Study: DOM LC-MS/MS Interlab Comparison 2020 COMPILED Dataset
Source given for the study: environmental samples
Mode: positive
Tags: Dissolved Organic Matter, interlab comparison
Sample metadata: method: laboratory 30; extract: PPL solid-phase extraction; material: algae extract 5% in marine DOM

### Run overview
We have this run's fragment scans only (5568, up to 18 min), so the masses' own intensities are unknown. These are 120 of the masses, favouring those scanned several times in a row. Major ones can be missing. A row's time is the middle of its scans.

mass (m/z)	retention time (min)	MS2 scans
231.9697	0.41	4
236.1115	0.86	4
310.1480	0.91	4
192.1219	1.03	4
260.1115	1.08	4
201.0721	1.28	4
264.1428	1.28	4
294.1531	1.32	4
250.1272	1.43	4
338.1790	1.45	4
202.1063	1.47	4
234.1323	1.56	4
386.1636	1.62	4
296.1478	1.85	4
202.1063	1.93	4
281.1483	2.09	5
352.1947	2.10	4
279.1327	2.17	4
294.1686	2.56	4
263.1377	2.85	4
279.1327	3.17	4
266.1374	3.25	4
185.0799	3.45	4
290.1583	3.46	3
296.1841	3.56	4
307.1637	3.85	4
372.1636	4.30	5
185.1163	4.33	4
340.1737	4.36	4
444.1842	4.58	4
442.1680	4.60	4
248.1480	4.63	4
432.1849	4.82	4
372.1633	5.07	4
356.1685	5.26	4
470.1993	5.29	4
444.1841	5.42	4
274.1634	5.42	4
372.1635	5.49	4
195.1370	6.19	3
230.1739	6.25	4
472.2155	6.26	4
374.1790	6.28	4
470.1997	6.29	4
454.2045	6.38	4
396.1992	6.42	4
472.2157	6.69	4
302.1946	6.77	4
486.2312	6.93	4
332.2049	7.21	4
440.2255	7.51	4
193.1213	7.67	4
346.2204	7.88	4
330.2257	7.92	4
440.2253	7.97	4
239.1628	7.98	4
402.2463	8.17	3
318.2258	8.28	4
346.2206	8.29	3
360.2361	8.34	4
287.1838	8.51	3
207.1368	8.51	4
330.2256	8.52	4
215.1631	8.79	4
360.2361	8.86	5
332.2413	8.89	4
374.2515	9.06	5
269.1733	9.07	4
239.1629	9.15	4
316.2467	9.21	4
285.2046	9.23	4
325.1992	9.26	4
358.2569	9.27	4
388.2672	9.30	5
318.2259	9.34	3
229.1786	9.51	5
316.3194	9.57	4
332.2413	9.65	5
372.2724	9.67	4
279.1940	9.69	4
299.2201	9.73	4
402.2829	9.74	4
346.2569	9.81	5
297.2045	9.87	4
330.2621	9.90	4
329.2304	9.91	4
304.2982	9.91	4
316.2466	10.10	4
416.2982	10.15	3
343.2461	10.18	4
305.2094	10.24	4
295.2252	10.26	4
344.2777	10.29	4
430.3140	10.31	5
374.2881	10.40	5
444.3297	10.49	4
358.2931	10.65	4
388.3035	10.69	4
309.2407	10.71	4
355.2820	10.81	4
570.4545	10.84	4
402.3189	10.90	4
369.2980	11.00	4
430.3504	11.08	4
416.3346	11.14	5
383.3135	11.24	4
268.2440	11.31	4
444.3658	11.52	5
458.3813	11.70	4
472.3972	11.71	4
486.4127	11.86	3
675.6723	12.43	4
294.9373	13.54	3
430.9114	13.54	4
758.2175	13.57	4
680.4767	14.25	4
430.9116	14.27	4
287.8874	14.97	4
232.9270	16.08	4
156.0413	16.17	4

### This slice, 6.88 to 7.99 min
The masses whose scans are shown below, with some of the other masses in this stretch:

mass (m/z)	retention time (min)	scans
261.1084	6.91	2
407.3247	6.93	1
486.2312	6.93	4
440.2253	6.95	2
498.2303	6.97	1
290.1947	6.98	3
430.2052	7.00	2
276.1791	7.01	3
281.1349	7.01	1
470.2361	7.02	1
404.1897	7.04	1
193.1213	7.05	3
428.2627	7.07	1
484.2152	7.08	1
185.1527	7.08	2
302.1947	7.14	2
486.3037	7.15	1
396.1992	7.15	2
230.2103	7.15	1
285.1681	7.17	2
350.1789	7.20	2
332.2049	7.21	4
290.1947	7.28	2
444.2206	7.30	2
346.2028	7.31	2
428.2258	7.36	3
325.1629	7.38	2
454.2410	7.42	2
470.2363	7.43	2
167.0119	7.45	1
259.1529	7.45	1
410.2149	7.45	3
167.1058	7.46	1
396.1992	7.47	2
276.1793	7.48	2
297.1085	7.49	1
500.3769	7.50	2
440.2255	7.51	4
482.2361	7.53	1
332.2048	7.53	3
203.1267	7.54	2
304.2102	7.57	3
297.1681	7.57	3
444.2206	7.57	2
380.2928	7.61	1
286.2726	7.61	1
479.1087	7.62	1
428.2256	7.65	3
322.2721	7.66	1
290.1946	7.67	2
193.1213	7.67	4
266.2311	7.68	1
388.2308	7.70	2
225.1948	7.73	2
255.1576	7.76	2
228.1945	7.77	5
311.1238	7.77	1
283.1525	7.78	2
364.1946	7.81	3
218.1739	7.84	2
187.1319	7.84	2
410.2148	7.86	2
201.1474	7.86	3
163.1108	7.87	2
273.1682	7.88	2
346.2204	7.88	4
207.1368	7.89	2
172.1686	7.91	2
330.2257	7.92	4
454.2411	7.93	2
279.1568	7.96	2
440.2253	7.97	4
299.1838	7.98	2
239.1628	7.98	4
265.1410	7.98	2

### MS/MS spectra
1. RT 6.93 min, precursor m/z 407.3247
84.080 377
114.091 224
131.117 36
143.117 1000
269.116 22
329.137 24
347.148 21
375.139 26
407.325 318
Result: Tentative composition C24H43N2O3+. Estimated probability 0.82.
Peak formulas, by exact mass: m/z 84.080 C5H10N+; m/z 114.091 C6H12NO+; m/z 143.117 C7H15N2O+; m/z 407.325 C24H43N2O3+ (precursor)

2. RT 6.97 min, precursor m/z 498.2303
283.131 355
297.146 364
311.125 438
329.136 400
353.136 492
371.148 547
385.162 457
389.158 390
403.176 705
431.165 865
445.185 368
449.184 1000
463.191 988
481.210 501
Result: Ion formula C24H36NO10+; adduct and structure open. A better scan would help confirm this.

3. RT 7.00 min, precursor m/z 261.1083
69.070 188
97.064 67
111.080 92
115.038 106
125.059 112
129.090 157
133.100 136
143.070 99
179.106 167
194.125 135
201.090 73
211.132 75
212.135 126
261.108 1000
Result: Likely formula C13H18O4 ([M+Na]+, ion C13H18NaO4+). Estimated probability 0.88.
Peak formulas, by exact mass: m/z 69.070 C5H9+; m/z 97.064 C6H9O+; m/z 111.080 C7H11O+; m/z 115.038 C5H7O3+; m/z 125.059 C7H9O2+; m/z 129.090 C7H13O2+; m/z 133.100 C10H13+; m/z 143.070 C7H11O3+; m/z 179.106 C11H15O2+; m/z 201.090 C13H13O2+; m/z 261.108 C13H18NaO4+ (precursor)

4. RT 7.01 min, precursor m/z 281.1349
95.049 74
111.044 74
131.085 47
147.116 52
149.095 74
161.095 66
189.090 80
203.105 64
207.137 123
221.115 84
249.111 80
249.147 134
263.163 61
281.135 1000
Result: Tentative composition C13H22NaO5+. Another ion of the same compound would help confirm this. Estimated probability 0.90.
Peak formulas, by exact mass: m/z 95.049 C6H7O+; m/z 111.044 C6H7O2+; m/z 131.085 C10H11+; m/z 147.116 C11H15+; m/z 149.095 C10H13O+; m/z 161.095 C11H13O+; m/z 189.090 C12H13O2+; m/z 203.105 C13H15O2+; m/z 207.137 C13H19O2+; m/z 221.115 C13H17O3+; m/z 281.135 C13H22NaO5+ (precursor)

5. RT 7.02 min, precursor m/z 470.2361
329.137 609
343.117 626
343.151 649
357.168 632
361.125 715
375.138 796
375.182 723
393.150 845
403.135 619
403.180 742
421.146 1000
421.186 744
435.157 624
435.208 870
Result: Likely formula C23H32O9 ([M+NH4]+, ion C23H36NO9+). Much of the strong signal is not assigned to this ion.

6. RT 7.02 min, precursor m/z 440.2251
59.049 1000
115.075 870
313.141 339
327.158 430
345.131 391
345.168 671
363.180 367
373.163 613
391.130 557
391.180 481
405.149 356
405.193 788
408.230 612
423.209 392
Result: Likely formula C22H30O8 ([M+NH4]+, ion C22H34NO8+).

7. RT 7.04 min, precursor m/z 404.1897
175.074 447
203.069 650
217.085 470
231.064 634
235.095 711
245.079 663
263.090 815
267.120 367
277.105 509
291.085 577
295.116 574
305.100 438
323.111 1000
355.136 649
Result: Likely calcium adduct ion: CaC12H34N3O9+. Estimated probability 0.71.

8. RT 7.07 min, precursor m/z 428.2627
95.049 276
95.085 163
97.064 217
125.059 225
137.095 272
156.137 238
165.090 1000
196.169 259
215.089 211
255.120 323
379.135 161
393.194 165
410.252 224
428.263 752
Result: Tentative composition C22H38NO7+. Estimated probability 0.76.
Peak formulas, by exact mass: m/z 95.049 C6H7O+; m/z 95.085 C7H11+; m/z 97.064 C6H9O+; m/z 125.059 C7H9O2+; m/z 137.095 C9H13O+; m/z 156.137 C9H18NO+; m/z 165.090 C10H13O2+; m/z 196.169 C12H22NO+; m/z 215.089 C10H15O5+; m/z 410.252 C22H36NO6+; m/z 428.263 C22H38NO7+ (precursor)

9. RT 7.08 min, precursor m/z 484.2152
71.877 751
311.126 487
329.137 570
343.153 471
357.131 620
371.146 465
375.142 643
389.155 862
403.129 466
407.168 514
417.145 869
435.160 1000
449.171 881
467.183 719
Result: Likely formula C23H30O10 ([M+NH4]+, ion C23H34NO10+).

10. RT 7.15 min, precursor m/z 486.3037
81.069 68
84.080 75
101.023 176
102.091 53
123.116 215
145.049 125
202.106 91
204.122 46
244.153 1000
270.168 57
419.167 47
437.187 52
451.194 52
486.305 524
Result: Tentative composition C25H44NO8+. Estimated probability 0.73.
Candidates for C25H43NO8 [M+H]+, with the chance of each: 0.11 CC(C)OC(=O)CCC(=O)OCCN1C(C)(C)CC(OC(=O)CCC(=O)OC(C)C)CC1(C)C (in silico); 0.89 other
Peak formulas, by exact mass: m/z 81.069 C6H9+; m/z 84.080 C5H10N+; m/z 101.023 C4H5O3+; m/z 102.091 C5H12NO+; m/z 123.116 C9H15+; m/z 145.049 C6H9O4+; m/z 202.106 C9H16NO4+; m/z 204.122 C9H18NO4+; m/z 244.153 C12H22NO4+; m/z 270.168 C14H24NO4+; m/z 486.305 C25H44NO8+ (precursor)

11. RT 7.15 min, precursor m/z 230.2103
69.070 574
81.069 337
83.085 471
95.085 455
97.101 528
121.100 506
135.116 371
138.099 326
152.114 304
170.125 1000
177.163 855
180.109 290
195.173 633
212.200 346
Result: Likely formula C13H27NO2 ([M+H]+, ion C13H28NO2+). Estimated probability 0.78. Likely class: Fatty Acyls.
Candidates for C13H27NO2 [M+H]+, with the chance of each: 0.07 NC(=O)CCCCCCCCCCCCO (in silico); 0.05 13-amino-tridecanoic acid, NCCCCCCCCCCCCC(=O)O; 0.05 12-aminotridecanoic acid, CC(N)CCCCCCCCCCC(=O)O; 0.83 other
Peak formulas, by exact mass: m/z 69.070 C5H9+; m/z 81.069 C6H9+; m/z 83.085 C6H11+; m/z 95.085 C7H11+; m/z 97.101 C7H13+; m/z 121.100 C9H13+; m/z 135.116 C10H15+; m/z 177.163 C13H21+; m/z 195.173 C13H23O+; m/z 212.200 C13H26NO+

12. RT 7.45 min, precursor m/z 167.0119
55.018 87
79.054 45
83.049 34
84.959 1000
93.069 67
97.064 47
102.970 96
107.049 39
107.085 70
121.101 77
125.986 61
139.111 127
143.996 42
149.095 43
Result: Likely calcium adduct ion: CaC5H7N2O2+. Estimated probability 0.76.

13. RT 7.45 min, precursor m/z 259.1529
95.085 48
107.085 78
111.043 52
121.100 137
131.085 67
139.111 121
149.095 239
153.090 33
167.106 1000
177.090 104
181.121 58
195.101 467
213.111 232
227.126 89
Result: [M+H]+ of C13H22O5; a weak lead is dimethyl 4-oxoundecanedioate, COC(=O)CCCCCCC(=O)CCC(=O)OC or something close to it. Estimated probability 0.51.
Peak formulas, by exact mass: m/z 95.085 C7H11+; m/z 107.085 C8H11+; m/z 111.043 C6H7O2+; m/z 121.100 C9H13+; m/z 131.085 C10H11+; m/z 139.111 C9H15O+; m/z 149.095 C10H13O+; m/z 167.106 C10H15O2+; m/z 177.090 C11H13O2+; m/z 181.121 C11H17O2+; m/z 195.101 C11H15O3+; m/z 213.111 C11H17O4+; m/z 227.126 C12H19O4+

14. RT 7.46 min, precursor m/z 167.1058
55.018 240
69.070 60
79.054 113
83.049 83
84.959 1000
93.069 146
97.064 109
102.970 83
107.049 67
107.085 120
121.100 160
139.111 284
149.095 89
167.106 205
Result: Ion formula C10H15O2+; adduct and structure open. Estimated probability 0.99.
Peak formulas, by exact mass: m/z 55.018 C3H3O+; m/z 69.070 C5H9+; m/z 79.054 C6H7+; m/z 83.049 C5H7O+; m/z 93.069 C7H9+; m/z 97.064 C6H9O+; m/z 107.049 C7H7O+; m/z 107.085 C8H11+; m/z 121.100 C9H13+; m/z 139.111 C9H15O+; m/z 149.095 C10H13O+; m/z 167.106 C10H15O2+ (precursor)

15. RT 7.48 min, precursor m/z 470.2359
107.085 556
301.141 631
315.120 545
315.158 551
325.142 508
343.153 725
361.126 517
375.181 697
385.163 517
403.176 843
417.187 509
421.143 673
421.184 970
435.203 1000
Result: Likely formula C23H32O9 ([M+NH4]+, ion C23H36NO9+).

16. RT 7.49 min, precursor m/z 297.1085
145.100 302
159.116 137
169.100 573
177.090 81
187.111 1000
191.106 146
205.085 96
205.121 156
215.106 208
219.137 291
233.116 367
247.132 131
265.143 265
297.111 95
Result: Comes out with scan 13, and the two masses fit one molecule, C13H22O5, as [M+H]+ there and [M+K]+ here. That would make the ion C13H22KO5+.

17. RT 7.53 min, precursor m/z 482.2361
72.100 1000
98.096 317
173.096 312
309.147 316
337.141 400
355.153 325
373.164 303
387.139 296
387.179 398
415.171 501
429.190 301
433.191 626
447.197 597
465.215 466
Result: Ion formula C24H36NO9+; adduct and structure open.

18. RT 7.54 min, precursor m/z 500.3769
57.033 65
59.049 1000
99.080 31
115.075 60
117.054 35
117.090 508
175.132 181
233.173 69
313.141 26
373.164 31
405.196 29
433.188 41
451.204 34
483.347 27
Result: [M+NH4]+ of C24H50O9; best candidate, uncertain: PPG (8), CC(O)COC(C)COC(C)COC(C)COC(C)COC(C)COC(C)COC(C)CO. Estimated probability 0.70. Likely class: Organooxygen compounds.
Candidates for C24H50O9 [M+NH4]+, with the chance of each: 0.70 PPG (8), CC(O)COC(C)COC(C)COC(C)COC(C)COC(C)COC(C)COC(C)CO; 0.06 CC(O)COC(C)COC(C)COC(C)COCC(C)OCC(C)OCC(C)OCC(C)O; 0.24 other
Peak formulas, by exact mass: m/z 57.033 C3H5O+; m/z 59.049 C3H7O+; m/z 115.075 C6H11O2+; m/z 117.090 C6H13O2+; m/z 175.132 C9H19O3+; m/z 233.173 C12H25O4+

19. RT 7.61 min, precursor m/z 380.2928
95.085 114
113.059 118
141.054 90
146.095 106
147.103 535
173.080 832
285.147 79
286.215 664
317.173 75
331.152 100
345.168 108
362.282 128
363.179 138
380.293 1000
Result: Tentative composition C26H38NO+. Estimated probability 0.58.
Peak formulas, by exact mass: m/z 95.085 C7H11+; m/z 146.095 C10H12N+; m/z 147.103 C10H13N+•; m/z 286.215 C19H28NO+; m/z 362.282 C26H36N+; m/z 380.293 C26H38NO+ (precursor)

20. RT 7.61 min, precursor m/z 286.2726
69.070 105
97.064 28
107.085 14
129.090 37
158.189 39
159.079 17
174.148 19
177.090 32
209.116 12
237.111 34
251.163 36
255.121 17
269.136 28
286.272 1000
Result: Likely formula C17H36NO2 ([M]+, ion C17H36NO2+). Estimated probability 0.76.
Peak formulas, by exact mass: m/z 69.070 C5H9+; m/z 97.064 C6H9O+; m/z 107.085 C8H11+; m/z 129.090 C7H13O2+; m/z 158.189 C10H24N+; m/z 174.148 C9H20NO2+; m/z 286.272 C17H36NO2+ (precursor)

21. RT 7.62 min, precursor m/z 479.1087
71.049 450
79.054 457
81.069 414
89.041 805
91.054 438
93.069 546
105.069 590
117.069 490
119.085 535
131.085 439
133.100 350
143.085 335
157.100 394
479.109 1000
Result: By mass alone: 157.100 C12H13+, 143.085 C11H11+, 133.100 C10H13+, 131.085 C10H11+, 119.085 C9H11+, 117.069 C9H9+, 105.069 C8H9+, 93.069 C7H9+, 91.054 C7H7+, 81.069 C6H9+, 79.054 C6H7+, 71.049 C4H7O+. Formula candidates: C21H23N2O9S+, score 0.18.

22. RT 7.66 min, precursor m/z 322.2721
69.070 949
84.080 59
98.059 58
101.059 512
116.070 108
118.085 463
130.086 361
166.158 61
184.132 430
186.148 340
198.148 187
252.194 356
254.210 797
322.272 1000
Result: Likely formula C20H35NO2 ([M+H]+, ion C20H36NO2+). Estimated probability 0.87.
Peak formulas, by exact mass: m/z 69.070 C5H9+; m/z 84.080 C5H10N+; m/z 98.059 C5H8NO+; m/z 101.059 C5H9O2+; m/z 116.070 C5H10NO2+; m/z 118.085 C5H12NO2+; m/z 130.086 C6H12NO2+; m/z 166.158 C11H20N+; m/z 184.132 C10H18NO2+; m/z 186.148 C10H20NO2+; m/z 198.148 C11H20NO2+; m/z 252.194 C15H26NO2+; m/z 254.210 C15H28NO2+; m/z 322.272 C20H36NO2+ (precursor)

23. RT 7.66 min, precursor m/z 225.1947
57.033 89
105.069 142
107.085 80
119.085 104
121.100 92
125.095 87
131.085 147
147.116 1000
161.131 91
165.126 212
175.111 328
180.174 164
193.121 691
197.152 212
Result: Ion formula C13H25N2O+; adduct and structure open. A better scan would help confirm this. Estimated probability 0.97.
Peak formulas, by exact mass: m/z 57.033 C3H5O+; m/z 105.069 C8H9+; m/z 107.085 C8H11+; m/z 119.085 C9H11+; m/z 121.100 C9H13+; m/z 125.095 C8H13O+; m/z 147.116 C11H15+; m/z 161.131 C12H17+; m/z 165.126 C11H17O+; m/z 180.174 C12H22N+

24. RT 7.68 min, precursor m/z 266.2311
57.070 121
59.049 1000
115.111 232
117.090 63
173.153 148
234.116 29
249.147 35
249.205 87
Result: [M+NH4]+ of C13H28O4; a weak lead is Tri(propylene glycol) butyl ether, CCCCOCC(C)OCC(C)OCC(C)O or something close to it. Estimated probability 0.56. Likely class: Organooxygen compounds.
Candidates for C13H28O4 [M+NH4]+, with the chance of each: 0.37 Tri(propylene glycol) butyl ether, CCCCOCC(C)OCC(C)OCC(C)O; 0.14 3-[3-(3-butoxypropoxy)propoxy]propan-1-ol, CCCCOCCCOCCCOCCCO; 0.49 other
Peak formulas, by exact mass: m/z 57.070 C4H9+; m/z 59.049 C3H7O+; m/z 115.111 C7H15O+; m/z 117.090 C6H13O2+; m/z 173.153 C10H21O2+; m/z 249.205 C13H29O4+

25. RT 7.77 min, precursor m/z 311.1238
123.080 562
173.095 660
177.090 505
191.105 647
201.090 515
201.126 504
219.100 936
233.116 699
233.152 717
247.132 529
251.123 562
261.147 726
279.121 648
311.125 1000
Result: Tentative composition C14H24KO5+. Another ion of the same compound would help confirm this. Estimated probability 0.69.
Peak formulas, by exact mass: m/z 123.080 C8H11O+; m/z 173.095 C12H13O+; m/z 177.090 C11H13O2+; m/z 191.105 C12H15O2+; m/z 201.126 C14H17O+; m/z 311.125 C14H24KO5+ (precursor)

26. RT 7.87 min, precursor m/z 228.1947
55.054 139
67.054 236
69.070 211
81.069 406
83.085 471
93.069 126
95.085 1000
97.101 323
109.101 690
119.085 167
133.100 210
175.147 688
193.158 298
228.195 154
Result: Ion formula C13H26NO2+; adduct and structure open. Estimated probability 1.00. Likely class: Fatty Acyls.
Peak formulas, by exact mass: m/z 55.054 C4H7+; m/z 67.054 C5H7+; m/z 69.070 C5H9+; m/z 81.069 C6H9+; m/z 83.085 C6H11+; m/z 93.069 C7H9+; m/z 95.085 C7H11+; m/z 97.101 C7H13+; m/z 109.101 C8H13+; m/z 119.085 C9H11+; m/z 133.100 C10H13+; m/z 175.147 C13H19+; m/z 193.158 C13H21O+; m/z 228.195 C13H26NO2+ (precursor)

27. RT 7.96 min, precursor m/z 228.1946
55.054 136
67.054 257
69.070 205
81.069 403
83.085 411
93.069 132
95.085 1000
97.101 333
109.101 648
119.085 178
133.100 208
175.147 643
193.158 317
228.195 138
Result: Ion formula C13H26NO2+; adduct and structure open. Estimated probability 1.00. Likely class: Fatty Acyls.
Peak formulas, by exact mass: m/z 55.054 C4H7+; m/z 67.054 C5H7+; m/z 69.070 C5H9+; m/z 81.069 C6H9+; m/z 83.085 C6H11+; m/z 93.069 C7H9+; m/z 95.085 C7H11+; m/z 97.101 C7H13+; m/z 109.101 C8H13+; m/z 119.085 C9H11+; m/z 133.100 C10H13+; m/z 175.147 C13H19+; m/z 193.158 C13H21O+; m/z 228.195 C13H26NO2+ (precursor)

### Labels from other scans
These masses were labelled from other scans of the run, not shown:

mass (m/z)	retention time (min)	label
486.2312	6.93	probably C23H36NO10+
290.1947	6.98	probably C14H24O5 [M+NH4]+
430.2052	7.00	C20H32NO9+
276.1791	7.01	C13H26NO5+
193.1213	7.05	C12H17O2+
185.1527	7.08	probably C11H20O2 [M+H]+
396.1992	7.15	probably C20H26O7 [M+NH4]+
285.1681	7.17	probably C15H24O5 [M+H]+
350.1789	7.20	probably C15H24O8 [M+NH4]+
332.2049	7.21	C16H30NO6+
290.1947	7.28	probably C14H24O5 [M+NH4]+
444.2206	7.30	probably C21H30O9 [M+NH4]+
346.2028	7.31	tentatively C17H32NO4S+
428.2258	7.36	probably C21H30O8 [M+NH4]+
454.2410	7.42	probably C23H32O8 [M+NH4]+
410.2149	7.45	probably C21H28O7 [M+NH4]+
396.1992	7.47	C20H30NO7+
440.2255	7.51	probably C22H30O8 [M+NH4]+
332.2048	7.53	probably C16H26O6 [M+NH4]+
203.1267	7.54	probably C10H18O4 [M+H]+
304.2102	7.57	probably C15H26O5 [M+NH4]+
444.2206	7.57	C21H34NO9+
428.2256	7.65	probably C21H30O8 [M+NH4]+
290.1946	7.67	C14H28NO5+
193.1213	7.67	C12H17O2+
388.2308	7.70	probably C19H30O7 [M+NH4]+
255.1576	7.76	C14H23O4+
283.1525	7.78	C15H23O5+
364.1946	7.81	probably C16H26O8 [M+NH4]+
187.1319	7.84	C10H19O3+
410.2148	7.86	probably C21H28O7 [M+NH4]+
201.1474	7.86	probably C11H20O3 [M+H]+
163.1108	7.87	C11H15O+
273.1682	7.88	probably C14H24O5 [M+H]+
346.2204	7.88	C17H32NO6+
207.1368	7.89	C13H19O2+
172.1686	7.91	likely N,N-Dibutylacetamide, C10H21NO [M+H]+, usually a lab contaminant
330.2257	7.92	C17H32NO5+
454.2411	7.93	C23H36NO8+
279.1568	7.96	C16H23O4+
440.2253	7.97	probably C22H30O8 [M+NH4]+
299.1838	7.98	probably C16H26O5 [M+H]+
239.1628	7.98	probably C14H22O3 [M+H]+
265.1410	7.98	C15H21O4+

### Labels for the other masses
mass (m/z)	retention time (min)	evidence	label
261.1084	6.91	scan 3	probably C13H18O4 [M+Na]+
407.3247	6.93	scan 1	tentatively C24H43N2O3+
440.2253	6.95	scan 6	probably C22H30O8 [M+NH4]+
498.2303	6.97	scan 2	probably C24H36NO10+
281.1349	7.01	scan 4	tentatively C13H22NaO5+
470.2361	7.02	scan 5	probably C23H32O9 [M+NH4]+ (the spectrum may be mixed)
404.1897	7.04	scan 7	probably a calcium adduct ion
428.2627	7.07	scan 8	tentatively C22H38NO7+
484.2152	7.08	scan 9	probably C23H30O10 [M+NH4]+
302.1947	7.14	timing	probably [M+NH4]+ of the molecule that gives 285.1681 (C15H24O5)
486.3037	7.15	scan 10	tentatively C25H44NO8+
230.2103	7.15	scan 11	probably C13H27NO2 [M+H]+
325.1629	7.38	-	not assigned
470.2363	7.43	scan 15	probably C23H32O9 [M+NH4]+
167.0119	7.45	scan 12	probably a calcium adduct ion
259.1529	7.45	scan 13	tentatively dimethyl 4-oxoundecanedioate or an isomer, C13H22O5 [M+H]+
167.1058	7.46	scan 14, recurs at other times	C10H15O2+ (perhaps background, or a peak's tail)
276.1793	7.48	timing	probably [M+NH4]+ of the molecule that gives 259.1529 (tentatively dimethyl 4-oxoundecanedioate or an isomer)
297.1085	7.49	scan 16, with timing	probably [M+K]+ of the molecule that gives 259.1529 (tentatively dimethyl 4-oxoundecanedioate or an isomer)
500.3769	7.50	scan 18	tentatively PPG (8), C24H50O9 [M+NH4]+, usually a lab contaminant
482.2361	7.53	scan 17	probably C24H36NO9+
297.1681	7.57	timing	probably [M+H-H2O]+ of the molecule that gives 332.2048 (C16H26O6)
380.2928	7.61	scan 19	tentatively C26H38NO+
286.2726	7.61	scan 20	probably C17H36NO2 [M]+
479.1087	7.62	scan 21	not assigned
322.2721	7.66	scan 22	probably C20H35NO2 [M+H]+
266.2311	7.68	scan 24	tentatively Tri(propylene glycol) butyl ether or an isomer, C13H28O4 [M+NH4]+, usually a lab contaminant
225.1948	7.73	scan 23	probably C13H25N2O+
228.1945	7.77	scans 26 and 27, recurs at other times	C13H26NO2+ (perhaps background, or a peak's tail)
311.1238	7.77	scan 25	tentatively C14H24KO5+
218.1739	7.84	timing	probably [M+NH4]+ of the molecule that gives 201.1474 (C11H20O3)

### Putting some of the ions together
- At 7.17 min, 2 masses probably come from one molecule, C15H24O5: 285.1681 [M+H]+ and 302.1947 [M+NH4]+.
- At 7.45 min, 3 masses probably come from one molecule, tentatively dimethyl 4-oxoundecanedioate or an isomer (C13H22O5): 259.1529 [M+H]+, 276.1793 [M+NH4]+ and 297.1085 [M+K]+.
- At 7.53 min, 2 masses probably come from one molecule, C16H26O6: 332.2048 [M+NH4]+ and 297.1681 [M+H-H2O]+.
- At 7.86 min, 2 masses probably come from one molecule, C11H20O3: 201.1474 [M+H]+ and 218.1739 [M+NH4]+.